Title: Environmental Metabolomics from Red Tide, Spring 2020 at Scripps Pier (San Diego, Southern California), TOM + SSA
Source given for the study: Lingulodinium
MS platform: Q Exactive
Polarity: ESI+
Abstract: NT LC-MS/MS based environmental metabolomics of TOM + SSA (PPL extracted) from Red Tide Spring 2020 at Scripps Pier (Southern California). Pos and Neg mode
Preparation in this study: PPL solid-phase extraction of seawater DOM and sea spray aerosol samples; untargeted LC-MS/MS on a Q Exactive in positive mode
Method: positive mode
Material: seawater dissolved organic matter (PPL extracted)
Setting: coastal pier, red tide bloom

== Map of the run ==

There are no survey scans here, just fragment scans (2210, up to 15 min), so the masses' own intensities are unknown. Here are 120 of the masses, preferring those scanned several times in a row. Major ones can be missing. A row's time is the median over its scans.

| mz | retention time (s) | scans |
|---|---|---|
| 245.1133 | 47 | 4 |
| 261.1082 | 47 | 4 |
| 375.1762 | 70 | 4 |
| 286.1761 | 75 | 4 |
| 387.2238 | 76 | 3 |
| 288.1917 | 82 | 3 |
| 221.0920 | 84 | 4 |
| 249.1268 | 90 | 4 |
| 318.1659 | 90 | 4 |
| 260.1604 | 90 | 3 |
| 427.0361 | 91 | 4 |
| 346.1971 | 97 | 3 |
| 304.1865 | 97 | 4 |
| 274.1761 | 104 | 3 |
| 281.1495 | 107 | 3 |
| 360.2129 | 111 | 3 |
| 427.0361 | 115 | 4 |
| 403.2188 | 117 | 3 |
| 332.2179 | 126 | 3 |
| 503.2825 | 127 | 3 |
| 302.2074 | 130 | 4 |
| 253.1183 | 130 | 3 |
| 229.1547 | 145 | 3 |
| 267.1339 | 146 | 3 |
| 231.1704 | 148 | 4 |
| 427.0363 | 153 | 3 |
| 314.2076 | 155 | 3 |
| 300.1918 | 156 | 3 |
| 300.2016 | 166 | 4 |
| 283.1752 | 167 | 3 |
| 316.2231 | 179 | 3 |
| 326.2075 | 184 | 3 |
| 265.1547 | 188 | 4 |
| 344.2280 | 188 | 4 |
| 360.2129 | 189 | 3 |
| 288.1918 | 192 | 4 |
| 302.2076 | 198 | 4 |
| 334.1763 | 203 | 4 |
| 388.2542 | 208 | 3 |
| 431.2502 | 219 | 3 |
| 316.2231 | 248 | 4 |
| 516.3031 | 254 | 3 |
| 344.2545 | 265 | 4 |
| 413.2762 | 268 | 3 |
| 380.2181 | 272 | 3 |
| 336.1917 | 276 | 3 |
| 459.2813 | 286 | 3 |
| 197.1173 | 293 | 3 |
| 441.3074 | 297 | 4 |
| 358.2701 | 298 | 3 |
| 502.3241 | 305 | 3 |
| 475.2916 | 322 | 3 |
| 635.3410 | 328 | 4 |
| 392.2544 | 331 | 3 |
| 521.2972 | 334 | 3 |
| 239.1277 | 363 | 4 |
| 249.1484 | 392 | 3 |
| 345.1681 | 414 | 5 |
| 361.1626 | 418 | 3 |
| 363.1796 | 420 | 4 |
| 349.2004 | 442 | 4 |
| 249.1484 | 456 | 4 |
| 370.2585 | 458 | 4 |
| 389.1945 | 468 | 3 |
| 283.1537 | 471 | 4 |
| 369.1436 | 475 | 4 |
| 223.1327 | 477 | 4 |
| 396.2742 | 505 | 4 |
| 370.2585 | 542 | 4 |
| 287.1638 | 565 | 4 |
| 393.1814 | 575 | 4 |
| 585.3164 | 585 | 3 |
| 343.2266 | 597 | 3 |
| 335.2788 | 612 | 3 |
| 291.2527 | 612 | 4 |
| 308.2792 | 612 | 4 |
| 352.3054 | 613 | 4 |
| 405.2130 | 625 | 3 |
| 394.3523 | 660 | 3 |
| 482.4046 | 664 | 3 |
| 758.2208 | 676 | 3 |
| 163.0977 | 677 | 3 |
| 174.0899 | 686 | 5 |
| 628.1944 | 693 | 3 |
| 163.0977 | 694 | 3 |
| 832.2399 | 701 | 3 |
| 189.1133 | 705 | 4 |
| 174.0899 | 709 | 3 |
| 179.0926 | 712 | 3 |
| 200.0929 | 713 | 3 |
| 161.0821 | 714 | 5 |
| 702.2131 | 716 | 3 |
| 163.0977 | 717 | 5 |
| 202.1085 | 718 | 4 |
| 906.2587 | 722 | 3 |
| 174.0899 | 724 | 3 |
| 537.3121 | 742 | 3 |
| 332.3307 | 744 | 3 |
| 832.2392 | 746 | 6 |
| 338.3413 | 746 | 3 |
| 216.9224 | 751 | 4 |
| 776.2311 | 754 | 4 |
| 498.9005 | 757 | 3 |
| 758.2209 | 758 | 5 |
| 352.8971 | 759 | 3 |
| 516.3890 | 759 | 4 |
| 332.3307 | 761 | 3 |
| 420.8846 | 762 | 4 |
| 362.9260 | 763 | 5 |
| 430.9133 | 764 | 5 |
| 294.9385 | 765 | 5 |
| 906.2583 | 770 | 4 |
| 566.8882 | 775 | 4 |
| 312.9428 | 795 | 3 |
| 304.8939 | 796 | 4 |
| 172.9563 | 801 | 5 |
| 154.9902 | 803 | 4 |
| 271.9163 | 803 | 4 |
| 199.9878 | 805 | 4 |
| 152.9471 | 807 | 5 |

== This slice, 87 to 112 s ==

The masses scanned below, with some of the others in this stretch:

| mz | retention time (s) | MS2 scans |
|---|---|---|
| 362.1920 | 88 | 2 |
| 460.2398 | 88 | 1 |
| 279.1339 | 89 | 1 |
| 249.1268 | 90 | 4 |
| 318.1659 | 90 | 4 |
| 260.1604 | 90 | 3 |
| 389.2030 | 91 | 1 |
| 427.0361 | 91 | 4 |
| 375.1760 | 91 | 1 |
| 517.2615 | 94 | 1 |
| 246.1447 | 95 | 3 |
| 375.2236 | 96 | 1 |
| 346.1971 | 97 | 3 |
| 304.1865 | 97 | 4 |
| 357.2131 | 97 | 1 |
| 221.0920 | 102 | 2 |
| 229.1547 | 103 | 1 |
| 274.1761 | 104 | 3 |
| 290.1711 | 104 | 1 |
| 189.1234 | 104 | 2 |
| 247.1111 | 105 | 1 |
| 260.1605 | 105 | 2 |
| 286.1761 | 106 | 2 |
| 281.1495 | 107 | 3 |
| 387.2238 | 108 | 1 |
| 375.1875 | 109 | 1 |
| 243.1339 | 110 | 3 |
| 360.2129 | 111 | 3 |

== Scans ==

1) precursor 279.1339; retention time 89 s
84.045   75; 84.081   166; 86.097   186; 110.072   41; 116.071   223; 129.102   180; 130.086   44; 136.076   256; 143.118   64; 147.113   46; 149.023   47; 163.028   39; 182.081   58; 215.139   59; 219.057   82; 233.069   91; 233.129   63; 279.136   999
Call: Likely formula C14H18N2O4 ([M+H]+, ion C14H19N2O4+). Confidence 0.82. Class: Carboxylic acids and derivatives.
Peak formulas, by exact mass: 84.045: C4H6NO+; 84.081: C5H10N+; 86.097: C5H12N+; 116.071: C5H10NO2+; 129.102: C6H13N2O+; 130.086: C6H12NO2+; 136.076: C8H10NO+; 143.118: C7H15N2O+; 147.113: C6H15N2O2+; 149.023: C8H5O3+; 163.028: C8H5NO3+•; 182.081: C9H12NO3+ (loss of C5H7NO); 233.069: C12H11NO4+•; 233.129: C13H17N2O2+ (loss of CH2O2); 279.136: C14H19N2O4+ (precursor)

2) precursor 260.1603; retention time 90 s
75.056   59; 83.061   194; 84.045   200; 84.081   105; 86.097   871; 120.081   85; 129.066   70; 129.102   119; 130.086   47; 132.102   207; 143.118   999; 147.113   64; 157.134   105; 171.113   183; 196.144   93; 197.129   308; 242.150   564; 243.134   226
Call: Likely formula C11H21N3O4 ([M+H]+, ion C11H22N3O4+). Confidence 1.00. Class: Carboxylic acids and derivatives.
Peak formulas, by exact mass: 75.056: C2H7N2O+; 83.061: C4H7N2+; 84.045: C4H6NO+; 84.081: C5H10N+; 86.097: C5H12N+; 120.081: C8H10N+; 129.066: C5H9N2O2+; 129.102: C6H13N2O+; 130.086: C6H12NO2+; 132.102: C6H14NO2+; 143.118: C7H15N2O+; 147.113: C6H15N2O2+; 157.134: C8H17N2O+; 171.113: C8H15N2O2+ (loss of C3H7NO2); 196.144: C10H18N3O+ (loss of CH2O2 + H2O); 197.129: C10H17N2O2+ (loss of CH5NO2); 242.150: C11H20N3O3+ (loss of H2O); 243.134: C11H19N2O4+ (loss of NH3)

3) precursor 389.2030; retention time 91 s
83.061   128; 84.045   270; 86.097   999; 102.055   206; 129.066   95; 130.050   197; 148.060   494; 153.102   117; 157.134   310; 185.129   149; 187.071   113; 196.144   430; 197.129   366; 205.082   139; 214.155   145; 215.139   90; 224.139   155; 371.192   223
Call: Likely formula C16H28N4O7 ([M+H]+, ion C16H29N4O7+). Confidence 0.97. Class: Polypeptides.
Peak formulas, by exact mass: 83.061: C4H7N2+; 84.045: C4H6NO+; 86.097: C5H12N+; 102.055: C4H8NO2+; 129.066: C5H9N2O2+; 130.050: C5H8NO3+; 148.060: C5H10NO4+; 153.102: C8H13N2O+; 157.134: C8H17N2O+; 185.129: C9H17N2O2+; 187.071: C7H11N2O4+; 196.144: C10H18N3O+; 197.129: C10H17N2O2+; 205.082: C7H13N2O5+; 214.155: C10H20N3O2+; 215.139: C10H19N2O3+; 224.139: C11H18N3O2+; 371.192: C16H27N4O6+ (loss of H2O)

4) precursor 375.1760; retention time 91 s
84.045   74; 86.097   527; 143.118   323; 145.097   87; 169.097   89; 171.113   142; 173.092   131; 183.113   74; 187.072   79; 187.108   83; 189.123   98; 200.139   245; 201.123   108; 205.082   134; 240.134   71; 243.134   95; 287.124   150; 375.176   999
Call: Tentative composition C16H27N2O8+. Confidence 0.61.
Peak formulas, by exact mass: 84.045: C4H6NO+; 86.097: C5H12N+; 143.118: C7H15N2O+; 145.097: C6H13N2O2+; 169.097: C8H13N2O2+; 171.113: C8H15N2O2+; 173.092: C7H13N2O3+; 183.113: C9H15N2O2+; 187.072: C7H11N2O4+; 187.108: C8H15N2O3+; 189.123: C8H17N2O3+; 201.123: C9H17N2O3+; 205.082: C7H13N2O5+; 243.134: C11H19N2O4+; 287.124: C12H19N2O6+ (loss of C4H8O2); 375.176: C16H27N2O8+ (precursor)

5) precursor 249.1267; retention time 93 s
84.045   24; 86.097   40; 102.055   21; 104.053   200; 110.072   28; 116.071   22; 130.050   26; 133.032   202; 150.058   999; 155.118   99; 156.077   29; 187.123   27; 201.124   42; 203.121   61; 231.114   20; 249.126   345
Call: Level 3: related to the [M+H]+ ion of Met-C4:0, CCCC(=O)NC(CCSC)C(=O)O, with +CH3N (+29.0265 Da). Ion C10H21N2O3S+, neutral C10H20N2O3S. Treat the relationship as a lead only.
Peak formulas, by exact mass: 102.055: C4H8NO2+; 104.053: C4H10NS+; 133.032: C5H9O2S+; 150.058: C5H12NO2S+ (loss of C5H9NO); 155.118: C8H15N2O+ (loss of C2H6O2S); 201.124: C9H17N2O3+ (loss of CH4S); 203.121: C9H19N2OS+ (loss of CH2O2); 249.126: C10H21N2O3S+ (precursor)

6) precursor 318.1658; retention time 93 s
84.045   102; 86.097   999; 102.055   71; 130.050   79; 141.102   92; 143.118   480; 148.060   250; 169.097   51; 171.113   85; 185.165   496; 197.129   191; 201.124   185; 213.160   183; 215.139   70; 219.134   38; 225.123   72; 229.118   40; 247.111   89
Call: Likely formula C13H23N3O6 ([M+H]+, ion C13H24N3O6+). Confidence 0.95.
Peak formulas, by exact mass: 84.045: C4H6NO+; 86.097: C5H12N+; 102.055: C4H8NO2+; 130.050: C5H8NO3+; 141.102: C7H13N2O+; 143.118: C7H15N2O+; 148.060: C5H10NO4+; 169.097: C8H13N2O2+; 171.113: C8H15N2O2+; 185.165: C10H21N2O+; 197.129: C10H17N2O2+; 201.124: C9H17N2O3+; 213.160: C11H21N2O2+; 215.139: C10H19N2O3+; 225.123: C11H17N2O3+ (loss of C2H7NO3)

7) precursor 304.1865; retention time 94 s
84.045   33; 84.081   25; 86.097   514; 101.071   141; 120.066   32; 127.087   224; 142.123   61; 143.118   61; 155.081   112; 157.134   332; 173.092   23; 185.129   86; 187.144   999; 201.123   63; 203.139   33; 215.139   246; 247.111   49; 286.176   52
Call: Likely formula C13H25N3O5 ([M+H]+, ion C13H26N3O5+). Confidence 0.99. Class: Polypeptides.
Possible structures for C13H25N3O5 [M+H]+ (probability): Leu-Ala-Thr, CC(C)CC(N)C(=O)NC(C)C(=O)NC(C(=O)O)C(C)O (11%); not listed (89%)
Peak formulas, by exact mass: 86.097: C5H12N+; 101.071: C4H9N2O+; 127.087: C6H11N2O+; 142.123: C8H16NO+; 143.118: C7H15N2O+; 155.081: C7H11N2O2+; 157.134: C8H17N2O+; 185.129: C9H17N2O2+; 187.144: C9H19N2O2+; 201.123: C9H17N2O3+; 215.139: C10H19N2O3+ (loss of C3H7NO2); 286.176: C13H24N3O4+ (loss of H2O)

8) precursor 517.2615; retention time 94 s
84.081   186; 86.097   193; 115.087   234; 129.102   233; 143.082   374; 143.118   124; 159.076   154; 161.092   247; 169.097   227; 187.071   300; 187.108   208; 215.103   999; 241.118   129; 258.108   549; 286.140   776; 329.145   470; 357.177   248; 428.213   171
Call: Tentative composition C21H37N6O9+. The call may need more than this one scan. Confidence 0.61.
Peak formulas, by exact mass: 84.081: C5H10N+; 86.097: C5H12N+; 115.087: C5H11N2O+; 129.102: C6H13N2O+; 143.082: C6H11N2O2+; 143.118: C7H15N2O+; 159.076: C6H11N2O3+; 161.092: C6H13N2O3+; 169.097: C8H13N2O2+; 187.071: C7H11N2O4+; 187.108: C8H15N2O3+; 215.103: C9H15N2O4+; 241.118: C11H17N2O4+; 258.108: C10H16N3O5+; 286.140: C12H20N3O5+; 329.145: C13H21N4O6+; 357.177: C15H25N4O6+; 428.213: C18H30N5O7+ (loss of C3H7NO2)

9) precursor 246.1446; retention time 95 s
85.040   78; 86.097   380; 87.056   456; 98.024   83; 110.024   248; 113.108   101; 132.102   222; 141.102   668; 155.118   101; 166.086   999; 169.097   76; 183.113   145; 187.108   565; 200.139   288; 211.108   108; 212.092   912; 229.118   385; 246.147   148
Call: Likely formula C10H19N3O4 ([M+H]+, ion C10H20N3O4+). Confidence 0.98.
Possible structures for C10H19N3O4 [M+H]+ (probability): Asparaginyl-Isoleucine, CCC(C)C(NC(=O)C(N)CC(N)=O)C(=O)O (18%); Asn-Leu, CC(C)CC(NC(=O)C(N)CC(N)=O)C(=O)O (4%); not listed (78%)
Peak formulas, by exact mass: 85.040: C3H5N2O+; 86.097: C5H12N+; 87.056: C3H7N2O+; 98.024: C4H4NO2+; 110.024: C5H4NO2+; 113.108: C6H13N2+; 132.102: C6H14NO2+; 141.102: C7H13N2O+; 155.118: C8H15N2O+ (loss of C2H5NO3); 166.086: C9H12NO2+; 169.097: C8H13N2O2+ (loss of C2H7NO2); 183.113: C9H15N2O2+ (loss of CH5NO2); 187.108: C8H15N2O3+ (loss of C2H5NO); 200.139: C9H18N3O2+ (loss of CH2O2); 211.108: C10H15N2O3+ (loss of H2O + NH3); 229.118: C10H17N2O4+ (loss of NH3); 246.147: C10H20N3O4+ (precursor)

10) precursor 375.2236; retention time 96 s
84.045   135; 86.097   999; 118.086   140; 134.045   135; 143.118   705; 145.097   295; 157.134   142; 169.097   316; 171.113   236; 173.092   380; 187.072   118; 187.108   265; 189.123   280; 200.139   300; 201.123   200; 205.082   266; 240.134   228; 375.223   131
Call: Likely formula C16H30N4O6 ([M+H]+, ion C16H31N4O6+). Confidence 0.93. Class: Polypeptides.
Peak formulas, by exact mass: 84.045: C4H6NO+; 86.097: C5H12N+; 118.086: C5H12NO2+; 134.045: C4H8NO4+; 143.118: C7H15N2O+; 145.097: C6H13N2O2+; 157.134: C8H17N2O+; 169.097: C8H13N2O2+; 171.113: C8H15N2O2+; 173.092: C7H13N2O3+; 187.072: C7H11N2O4+; 187.108: C8H15N2O3+; 189.123: C8H17N2O3+; 200.139: C9H18N3O2+; 201.123: C9H17N2O3+; 205.082: C7H13N2O5+; 240.134: C11H18N3O3+; 375.223: C16H31N4O6+ (precursor)

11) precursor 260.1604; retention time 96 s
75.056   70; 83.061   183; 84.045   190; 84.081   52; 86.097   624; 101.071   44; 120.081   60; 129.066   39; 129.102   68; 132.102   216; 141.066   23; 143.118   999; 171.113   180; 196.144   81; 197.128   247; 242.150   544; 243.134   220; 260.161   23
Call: Composition C11H22N3O4+; not identified further. Confidence 1.00. Class: Carboxylic acids and derivatives.
Peak formulas, by exact mass: 75.056: C2H7N2O+; 83.061: C4H7N2+; 84.045: C4H6NO+; 84.081: C5H10N+; 86.097: C5H12N+; 101.071: C4H9N2O+; 120.081: C8H10N+; 129.102: C6H13N2O+; 132.102: C6H14NO2+; 143.118: C7H15N2O+; 171.113: C8H15N2O2+ (loss of C3H7NO2); 196.144: C10H18N3O+ (loss of CH2O2 + H2O); 197.128: C10H17N2O2+ (loss of CH5NO2); 242.150: C11H20N3O3+ (loss of H2O); 243.134: C11H19N2O4+ (loss of NH3); 260.161: C11H22N3O4+ (precursor)

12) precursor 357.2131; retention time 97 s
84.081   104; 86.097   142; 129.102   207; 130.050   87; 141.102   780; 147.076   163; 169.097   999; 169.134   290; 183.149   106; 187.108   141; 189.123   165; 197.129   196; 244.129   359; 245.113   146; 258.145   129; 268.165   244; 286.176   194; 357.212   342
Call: Likely formula C16H28N4O5 ([M+H]+, ion C16H29N4O5+). Confidence 0.91.
Peak formulas, by exact mass: 84.081: C5H10N+; 86.097: C5H12N+; 129.102: C6H13N2O+; 130.050: C5H8NO3+; 141.102: C7H13N2O+; 147.076: C5H11N2O3+; 169.097: C8H13N2O2+; 169.134: C9H17N2O+; 183.149: C10H19N2O+; 187.108: C8H15N2O3+; 189.123: C8H17N2O3+; 197.129: C10H17N2O2+; 244.129: C10H18N3O4+; 245.113: C10H17N2O5+; 258.145: C11H20N3O4+ (loss of C5H9NO); 268.165: C13H22N3O3+ (loss of C3H7NO2); 286.176: C13H24N3O4+ (loss of C3H5NO); 357.212: C16H29N4O5+ (precursor)

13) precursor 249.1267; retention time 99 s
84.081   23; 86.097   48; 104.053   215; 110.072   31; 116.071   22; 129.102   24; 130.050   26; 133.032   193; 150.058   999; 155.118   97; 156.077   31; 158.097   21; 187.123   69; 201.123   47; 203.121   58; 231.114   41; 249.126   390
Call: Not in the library, but it fragments like Met-C4:0 (CCCC(=O)NC(CCSC)C(=O)O) offset by +29.0265 = +CH3N. So [M+H]+ of C10H20N2O3S. The link is tentative.
Peak formulas, by exact mass: 104.053: C4H10NS+; 133.032: C5H9O2S+; 150.058: C5H12NO2S+ (loss of C5H9NO); 155.118: C8H15N2O+ (loss of C2H6O2S); 201.123: C9H17N2O3+ (loss of CH4S); 203.121: C9H19N2OS+ (loss of CH2O2); 249.126: C10H21N2O3S+ (precursor)

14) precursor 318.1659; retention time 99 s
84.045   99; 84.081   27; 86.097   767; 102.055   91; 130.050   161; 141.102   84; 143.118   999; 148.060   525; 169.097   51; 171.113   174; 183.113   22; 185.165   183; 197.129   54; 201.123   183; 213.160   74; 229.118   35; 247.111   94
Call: Likely formula C13H23N3O6 ([M+H]+, ion C13H24N3O6+). Confidence 0.99.
Possible structures for C13H23N3O6 [M+H]+ (probability): Leu-Gly-Glu, CC(C)CC(N)C(=O)NCC(=O)NC(CCC(=O)O)C(=O)O (10%); Ile-Gly-Glu, CCC(C)C(N)C(=O)NCC(=O)NC(CCC(=O)O)C(=O)O (4%); not listed (86%)
Peak formulas, by exact mass: 84.045: C4H6NO+; 86.097: C5H12N+; 102.055: C4H8NO2+; 130.050: C5H8NO3+; 141.102: C7H13N2O+; 143.118: C7H15N2O+; 148.060: C5H10NO4+; 169.097: C8H13N2O2+; 171.113: C8H15N2O2+; 185.165: C10H21N2O+; 197.129: C10H17N2O2+; 201.123: C9H17N2O3+; 213.160: C11H21N2O2+

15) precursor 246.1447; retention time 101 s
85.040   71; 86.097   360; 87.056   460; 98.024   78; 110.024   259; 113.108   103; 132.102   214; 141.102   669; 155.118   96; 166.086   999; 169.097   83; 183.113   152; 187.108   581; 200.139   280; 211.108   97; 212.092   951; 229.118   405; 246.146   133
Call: Likely formula C10H19N3O4 ([M+H]+, ion C10H20N3O4+). Confidence 0.98. Class: Carboxylic acids and derivatives.
Possible structures for C10H19N3O4 [M+H]+ (probability): Asparaginyl-Isoleucine, CCC(C)C(NC(=O)C(N)CC(N)=O)C(=O)O (18%); Asn-Leu, CC(C)CC(NC(=O)C(N)CC(N)=O)C(=O)O (4%); not listed (78%)
Peak formulas, by exact mass: 85.040: C3H5N2O+; 86.097: C5H12N+; 87.056: C3H7N2O+; 98.024: C4H4NO2+; 110.024: C5H4NO2+; 113.108: C6H13N2+; 132.102: C6H14NO2+; 141.102: C7H13N2O+; 155.118: C8H15N2O+ (loss of C2H5NO3); 166.086: C9H12NO2+; 169.097: C8H13N2O2+ (loss of C2H7NO2); 183.113: C9H15N2O2+ (loss of CH5NO2); 187.108: C8H15N2O3+ (loss of C2H5NO); 200.139: C9H18N3O2+ (loss of CH2O2); 211.108: C10H15N2O3+ (loss of H2O + NH3); 229.118: C10H17N2O4+ (loss of NH3); 246.146: C10H20N3O4+ (precursor)

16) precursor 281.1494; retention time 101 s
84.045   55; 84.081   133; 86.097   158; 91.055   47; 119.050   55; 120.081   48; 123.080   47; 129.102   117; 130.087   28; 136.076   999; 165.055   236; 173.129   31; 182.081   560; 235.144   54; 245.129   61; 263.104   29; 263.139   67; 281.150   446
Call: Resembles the [M+H]+ spectrum of Tyr-C4:0 (CCCC(=O)NC(Cc1ccc(O)cc1)C(=O)O, m/z 252.1230); the precursor differs by +CH3N. Formula C14H20N2O4, [M+H]+. The scaffold is a hypothesis.
Peak formulas, by exact mass: 84.045: C4H6NO+; 84.081: C5H10N+; 86.097: C5H12N+; 91.055: C7H7+; 119.050: C8H7O+; 120.081: C8H10N+; 129.102: C6H13N2O+; 130.087: C6H12NO2+; 136.076: C8H10NO+; 165.055: C9H9O3+; 182.081: C9H12NO3+ (loss of C5H9NO); 235.144: C13H19N2O2+ (loss of CH2O2); 263.139: C14H19N2O3+ (loss of H2O); 281.150: C14H21N2O4+ (precursor)

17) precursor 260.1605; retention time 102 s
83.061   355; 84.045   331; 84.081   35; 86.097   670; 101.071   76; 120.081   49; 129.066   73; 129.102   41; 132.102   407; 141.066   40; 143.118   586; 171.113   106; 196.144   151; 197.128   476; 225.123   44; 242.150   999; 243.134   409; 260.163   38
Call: Likely formula C11H21N3O4 ([M+H]+, ion C11H22N3O4+). Confidence 0.99. Class: Carboxylic acids and derivatives.
Possible structures for C11H21N3O4 [M+H]+ (probability): Gln-Ile, CCC(C)C(NC(=O)C(N)CCC(N)=O)C(=O)O (10%); Gln-Leu, CC(C)CC(NC(=O)C(N)CCC(N)=O)C(=O)O (6%); not listed (84%)
Peak formulas, by exact mass: 83.061: C4H7N2+; 84.045: C4H6NO+; 86.097: C5H12N+; 101.071: C4H9N2O+; 120.081: C8H10N+; 129.066: C5H9N2O2+; 129.102: C6H13N2O+; 132.102: C6H14NO2+; 141.066: C6H9N2O2+; 143.118: C7H15N2O+; 171.113: C8H15N2O2+ (loss of C3H7NO2); 196.144: C10H18N3O+ (loss of CH2O2 + H2O); 197.128: C10H17N2O2+ (loss of CH5NO2); 225.123: C11H17N2O3+ (loss of H2O + NH3); 242.150: C11H20N3O3+ (loss of H2O); 243.134: C11H19N2O4+ (loss of NH3); 260.163: C11H22N3O4+ (precursor)

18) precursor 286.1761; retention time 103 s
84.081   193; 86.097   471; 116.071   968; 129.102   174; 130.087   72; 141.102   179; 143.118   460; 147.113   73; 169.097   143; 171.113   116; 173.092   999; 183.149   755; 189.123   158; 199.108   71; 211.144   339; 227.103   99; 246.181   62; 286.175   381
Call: Likely formula C13H23N3O4 ([M+H]+, ion C13H24N3O4+). Confidence 0.99.
Possible structures for C13H23N3O4 [M+H]+ (probability): CC(C)CC(N)C(=O)NCC(=O)N1CCCC1C(=O)O (21%); Ile-Gly-Pro, CCC(C)C(N)C(=O)NCC(=O)N1CCCC1C(=O)O (5%); not listed (74%)
Peak formulas, by exact mass: 84.081: C5H10N+; 86.097: C5H12N+; 116.071: C5H10NO2+; 129.102: C6H13N2O+; 130.087: C6H12NO2+; 141.102: C7H13N2O+; 143.118: C7H15N2O+; 147.113: C6H15N2O2+; 169.097: C8H13N2O2+; 171.113: C8H15N2O2+; 173.092: C7H13N2O3+; 183.149: C10H19N2O+; 189.123: C8H17N2O3+ (loss of C5H7NO); 199.108: C9H15N2O3+ (loss of C4H9NO); 211.144: C11H19N2O2+ (loss of C2H5NO2); 227.103: C10H15N2O4+ (loss of C3H9N); 286.175: C13H24N3O4+ (precursor)

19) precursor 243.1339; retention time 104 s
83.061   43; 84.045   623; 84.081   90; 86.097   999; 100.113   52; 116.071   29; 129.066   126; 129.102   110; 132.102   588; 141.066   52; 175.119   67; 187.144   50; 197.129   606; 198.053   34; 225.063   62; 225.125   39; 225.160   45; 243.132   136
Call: Elutes with scan 17, and the two masses fit one molecule, C11H21N3O4, as [M+H]+ there and [M+H-NH3]+ here. The ion is then C11H19N2O4+.
Peak formulas, by exact mass: 84.045: C4H6NO+; 84.081: C5H10N+; 86.097: C5H12N+; 100.113: C6H14N+; 116.071: C5H10NO2+; 129.066: C5H9N2O2+; 132.102: C6H14NO2+; 197.129: C10H17N2O2+ (loss of CH2O2); 243.132: C11H19N2O4+ (precursor)

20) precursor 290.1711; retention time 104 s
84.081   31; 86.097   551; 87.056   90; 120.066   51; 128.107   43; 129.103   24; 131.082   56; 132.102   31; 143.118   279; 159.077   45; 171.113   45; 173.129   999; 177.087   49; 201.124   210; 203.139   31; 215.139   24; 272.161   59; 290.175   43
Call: Likely formula C12H23N3O5 ([M+H]+, ion C12H24N3O5+). Confidence 0.97.
Possible structures for C12H23N3O5 [M+H]+ (probability): Leu-Ser-Ala, CC(C)CC(N)C(=O)NC(CO)C(=O)NC(C)C(=O)O (8%); Ser-Leu-Ala, CC(C)CC(NC(=O)C(N)CO)C(=O)NC(C)C(=O)O (7%); Gly-Leu-Thr, CC(C)CC(NC(=O)CN)C(=O)NC(C(=O)O)C(C)O (6%); not listed (79%)
Peak formulas, by exact mass: 86.097: C5H12N+; 87.056: C3H7N2O+; 120.066: C4H10NO3+; 128.107: C7H14NO+; 131.082: C5H11N2O2+; 143.118: C7H15N2O+; 159.077: C6H11N2O3+; 171.113: C8H15N2O2+; 173.129: C8H17N2O2+; 177.087: C6H13N2O4+; 201.124: C9H17N2O3+ (loss of C3H7NO2); 272.161: C12H22N3O4+ (loss of H2O)

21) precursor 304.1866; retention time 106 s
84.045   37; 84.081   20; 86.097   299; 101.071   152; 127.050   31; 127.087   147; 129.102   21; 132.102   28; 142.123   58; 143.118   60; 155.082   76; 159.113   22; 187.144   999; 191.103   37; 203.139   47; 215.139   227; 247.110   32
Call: Likely formula C13H25N3O5 ([M+H]+, ion C13H26N3O5+). Confidence 0.97.
Peak formulas, by exact mass: 86.097: C5H12N+; 101.071: C4H9N2O+; 127.087: C6H11N2O+; 142.123: C8H16NO+; 143.118: C7H15N2O+; 155.082: C7H11N2O2+; 187.144: C9H19N2O2+; 203.139: C9H19N2O3+; 215.139: C10H19N2O3+ (loss of C3H7NO2)

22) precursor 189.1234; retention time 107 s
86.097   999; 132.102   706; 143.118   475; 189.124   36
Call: Likely formula C8H16N2O3 ([M+H]+, ion C8H17N2O3+). Confidence 0.98.
Possible structures for C8H16N2O3 [M+H]+ (probability): Gly-Ile, CCC(C)C(NC(=O)CN)C(=O)O (16%); Gly-Leu, CC(C)CC(NC(=O)CN)C(=O)O (12%); not listed (72%)
Peak formulas, by exact mass: 86.097: C5H12N+; 132.102: C6H14NO2+ (loss of C2H3NO); 143.118: C7H15N2O+ (loss of CH2O2); 189.124: C8H17N2O3+ (precursor)

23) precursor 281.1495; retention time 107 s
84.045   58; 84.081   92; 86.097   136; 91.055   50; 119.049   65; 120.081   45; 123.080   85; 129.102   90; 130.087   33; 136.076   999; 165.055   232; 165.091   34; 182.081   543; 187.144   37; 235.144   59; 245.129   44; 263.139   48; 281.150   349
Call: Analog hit: Tyr-C4:0 | CCCC(=O)NC(Cc1ccc(O)cc1)C(=O)O | [M+H]+ | delta +29.0265 | +CH3N. So [M+H]+ of C14H20N2O4. The scaffold is a hypothesis.
Peak formulas, by exact mass: 84.045: C4H6NO+; 84.081: C5H10N+; 86.097: C5H12N+; 91.055: C7H7+; 119.049: C8H7O+; 120.081: C8H10N+; 129.102: C6H13N2O+; 130.087: C6H12NO2+; 136.076: C8H10NO+; 165.055: C9H9O3+; 182.081: C9H12NO3+ (loss of C5H9NO); 235.144: C13H19N2O2+ (loss of CH2O2); 263.139: C14H19N2O3+ (loss of H2O); 281.150: C14H21N2O4+ (precursor)

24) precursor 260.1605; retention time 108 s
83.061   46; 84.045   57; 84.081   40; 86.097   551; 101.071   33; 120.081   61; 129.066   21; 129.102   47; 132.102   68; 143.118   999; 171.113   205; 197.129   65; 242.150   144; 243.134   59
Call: Likely formula C11H21N3O4 ([M+H]+, ion C11H22N3O4+). Confidence 0.97.
Possible structures for C11H21N3O4 [M+H]+ (probability): Gly-Ile-Ala, CCC(C)C(NC(=O)CN)C(=O)NC(C)C(=O)O (22%); Gly-Leu-Ala, CC(C)CC(NC(=O)CN)C(=O)NC(C)C(=O)O (6%); Gly-Ala-Ile, CCC(C)C(NC(=O)C(C)NC(=O)CN)C(=O)O (5%); not listed (67%)
Peak formulas, by exact mass: 83.061: C4H7N2+; 84.045: C4H6NO+; 86.097: C5H12N+; 120.081: C8H10N+; 129.102: C6H13N2O+; 132.102: C6H14NO2+; 143.118: C7H15N2O+; 171.113: C8H15N2O2+ (loss of C3H7NO2); 197.129: C10H17N2O2+ (loss of CH5NO2); 242.150: C11H20N3O3+ (loss of H2O); 243.134: C11H19N2O4+ (loss of NH3)

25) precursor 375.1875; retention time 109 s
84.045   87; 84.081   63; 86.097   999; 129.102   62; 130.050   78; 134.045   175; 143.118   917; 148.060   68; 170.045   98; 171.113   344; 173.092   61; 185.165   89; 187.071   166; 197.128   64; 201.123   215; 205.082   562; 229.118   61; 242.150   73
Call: Likely formula C15H26N4O7 ([M+H]+, ion C15H27N4O7+). Confidence 0.95.
Possible structures for C15H26N4O7 [M+H]+ (probability): CCC(C)C(NC(=O)CN)C(=O)NC(C)C(=O)NC(CC(=O)O)C(=O)O (in silico) (10%); not listed (90%)
Peak formulas, by exact mass: 84.045: C4H6NO+; 84.081: C5H10N+; 86.097: C5H12N+; 129.102: C6H13N2O+; 130.050: C5H8NO3+; 134.045: C4H8NO4+; 143.118: C7H15N2O+; 148.060: C5H10NO4+; 170.045: C7H8NO4+; 171.113: C8H15N2O2+; 173.092: C7H13N2O3+; 185.165: C10H21N2O+; 187.071: C7H11N2O4+; 197.128: C10H17N2O2+; 201.123: C9H17N2O3+; 205.082: C7H13N2O5+; 229.118: C10H17N2O4+; 242.150: C11H20N3O3+

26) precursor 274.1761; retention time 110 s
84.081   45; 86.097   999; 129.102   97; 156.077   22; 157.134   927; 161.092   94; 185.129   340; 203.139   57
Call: Likely formula C12H23N3O4 ([M+H]+, ion C12H24N3O4+). Confidence 0.97.
Possible structures for C12H23N3O4 [M+H]+ (probability): Ile-Ala-Ala, CCC(C)C(N)C(=O)NC(C)C(=O)NC(C)C(=O)O (15%); Leu-Ala-Ala, CC(C)CC(N)C(=O)NC(C)C(=O)NC(C)C(=O)O (11%); not listed (74%)
Peak formulas, by exact mass: 84.081: C5H10N+; 86.097: C5H12N+; 129.102: C6H13N2O+; 157.134: C8H17N2O+; 161.092: C6H13N2O3+; 185.129: C9H17N2O2+ (loss of C3H7NO2); 203.139: C9H19N2O3+ (loss of C3H5NO)

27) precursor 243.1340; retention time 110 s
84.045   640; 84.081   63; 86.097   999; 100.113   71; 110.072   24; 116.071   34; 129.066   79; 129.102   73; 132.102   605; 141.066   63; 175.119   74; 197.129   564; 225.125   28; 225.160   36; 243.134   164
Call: Comes out with scan 17, and together they fit one molecule, C11H21N3O4, as [M+H]+ there and [M+H-NH3]+ here. That would make the ion C11H19N2O4+.
Peak formulas, by exact mass: 84.045: C4H6NO+; 84.081: C5H10N+; 86.097: C5H12N+; 100.113: C6H14N+; 116.071: C5H10NO2+; 129.066: C5H9N2O2+; 132.102: C6H14NO2+; 197.129: C10H17N2O2+ (loss of CH2O2); 243.134: C11H19N2O4+ (precursor)

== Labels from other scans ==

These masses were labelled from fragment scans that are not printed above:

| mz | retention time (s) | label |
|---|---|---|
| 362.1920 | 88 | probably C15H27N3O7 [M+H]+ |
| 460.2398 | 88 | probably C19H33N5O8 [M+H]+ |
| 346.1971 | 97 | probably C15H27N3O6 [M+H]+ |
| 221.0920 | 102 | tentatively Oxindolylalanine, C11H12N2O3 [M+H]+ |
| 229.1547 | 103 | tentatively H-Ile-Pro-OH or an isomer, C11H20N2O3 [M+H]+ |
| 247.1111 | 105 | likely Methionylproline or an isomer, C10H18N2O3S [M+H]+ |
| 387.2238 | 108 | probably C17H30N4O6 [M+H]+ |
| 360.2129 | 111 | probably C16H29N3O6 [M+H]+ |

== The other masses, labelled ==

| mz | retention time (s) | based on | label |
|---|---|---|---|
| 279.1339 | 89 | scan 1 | probably C14H18N2O4 [M+H]+ |
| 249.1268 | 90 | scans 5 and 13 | probably C10H20N2O3S [M+H]+ |
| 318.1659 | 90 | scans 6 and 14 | probably C13H23N3O6 [M+H]+ |
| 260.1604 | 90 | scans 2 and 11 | probably C11H21N3O4 [M+H]+ |
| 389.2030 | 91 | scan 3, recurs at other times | probably C16H28N4O7 [M+H]+ (perhaps background, or a peak's tail) |
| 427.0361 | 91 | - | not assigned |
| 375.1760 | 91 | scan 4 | tentatively C16H27N2O8+ |
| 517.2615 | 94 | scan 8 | tentatively C21H37N6O9+ |
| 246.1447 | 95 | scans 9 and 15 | probably C10H19N3O4 [M+H]+ |
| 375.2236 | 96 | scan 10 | probably C16H30N4O6 [M+H]+ |
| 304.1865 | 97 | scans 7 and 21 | probably C13H25N3O5 [M+H]+ |
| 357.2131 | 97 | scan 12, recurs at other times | probably C16H28N4O5 [M+H]+ (perhaps background, or a peak's tail) |
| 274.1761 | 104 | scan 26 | probably C12H23N3O4 [M+H]+ |
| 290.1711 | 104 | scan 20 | probably C12H23N3O5 [M+H]+ |
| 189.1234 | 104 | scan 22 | probably C8H16N2O3 [M+H]+ |
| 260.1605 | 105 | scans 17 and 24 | probably C11H21N3O4 [M+H]+ |
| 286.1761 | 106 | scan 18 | probably C13H23N3O4 [M+H]+ |
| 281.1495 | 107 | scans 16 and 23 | probably C14H20N2O4 [M+H]+ |
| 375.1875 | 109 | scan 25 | probably C15H26N4O7 [M+H]+ |
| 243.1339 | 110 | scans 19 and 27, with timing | probably [M+H-NH3]+ of the molecule that gives 260.1605 (C11H21N3O4) |

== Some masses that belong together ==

- At 105 s, 2 masses probably come from one molecule, C11H21N3O4: 260.1605 [M+H]+ and 243.1339 [M+H-NH3]+.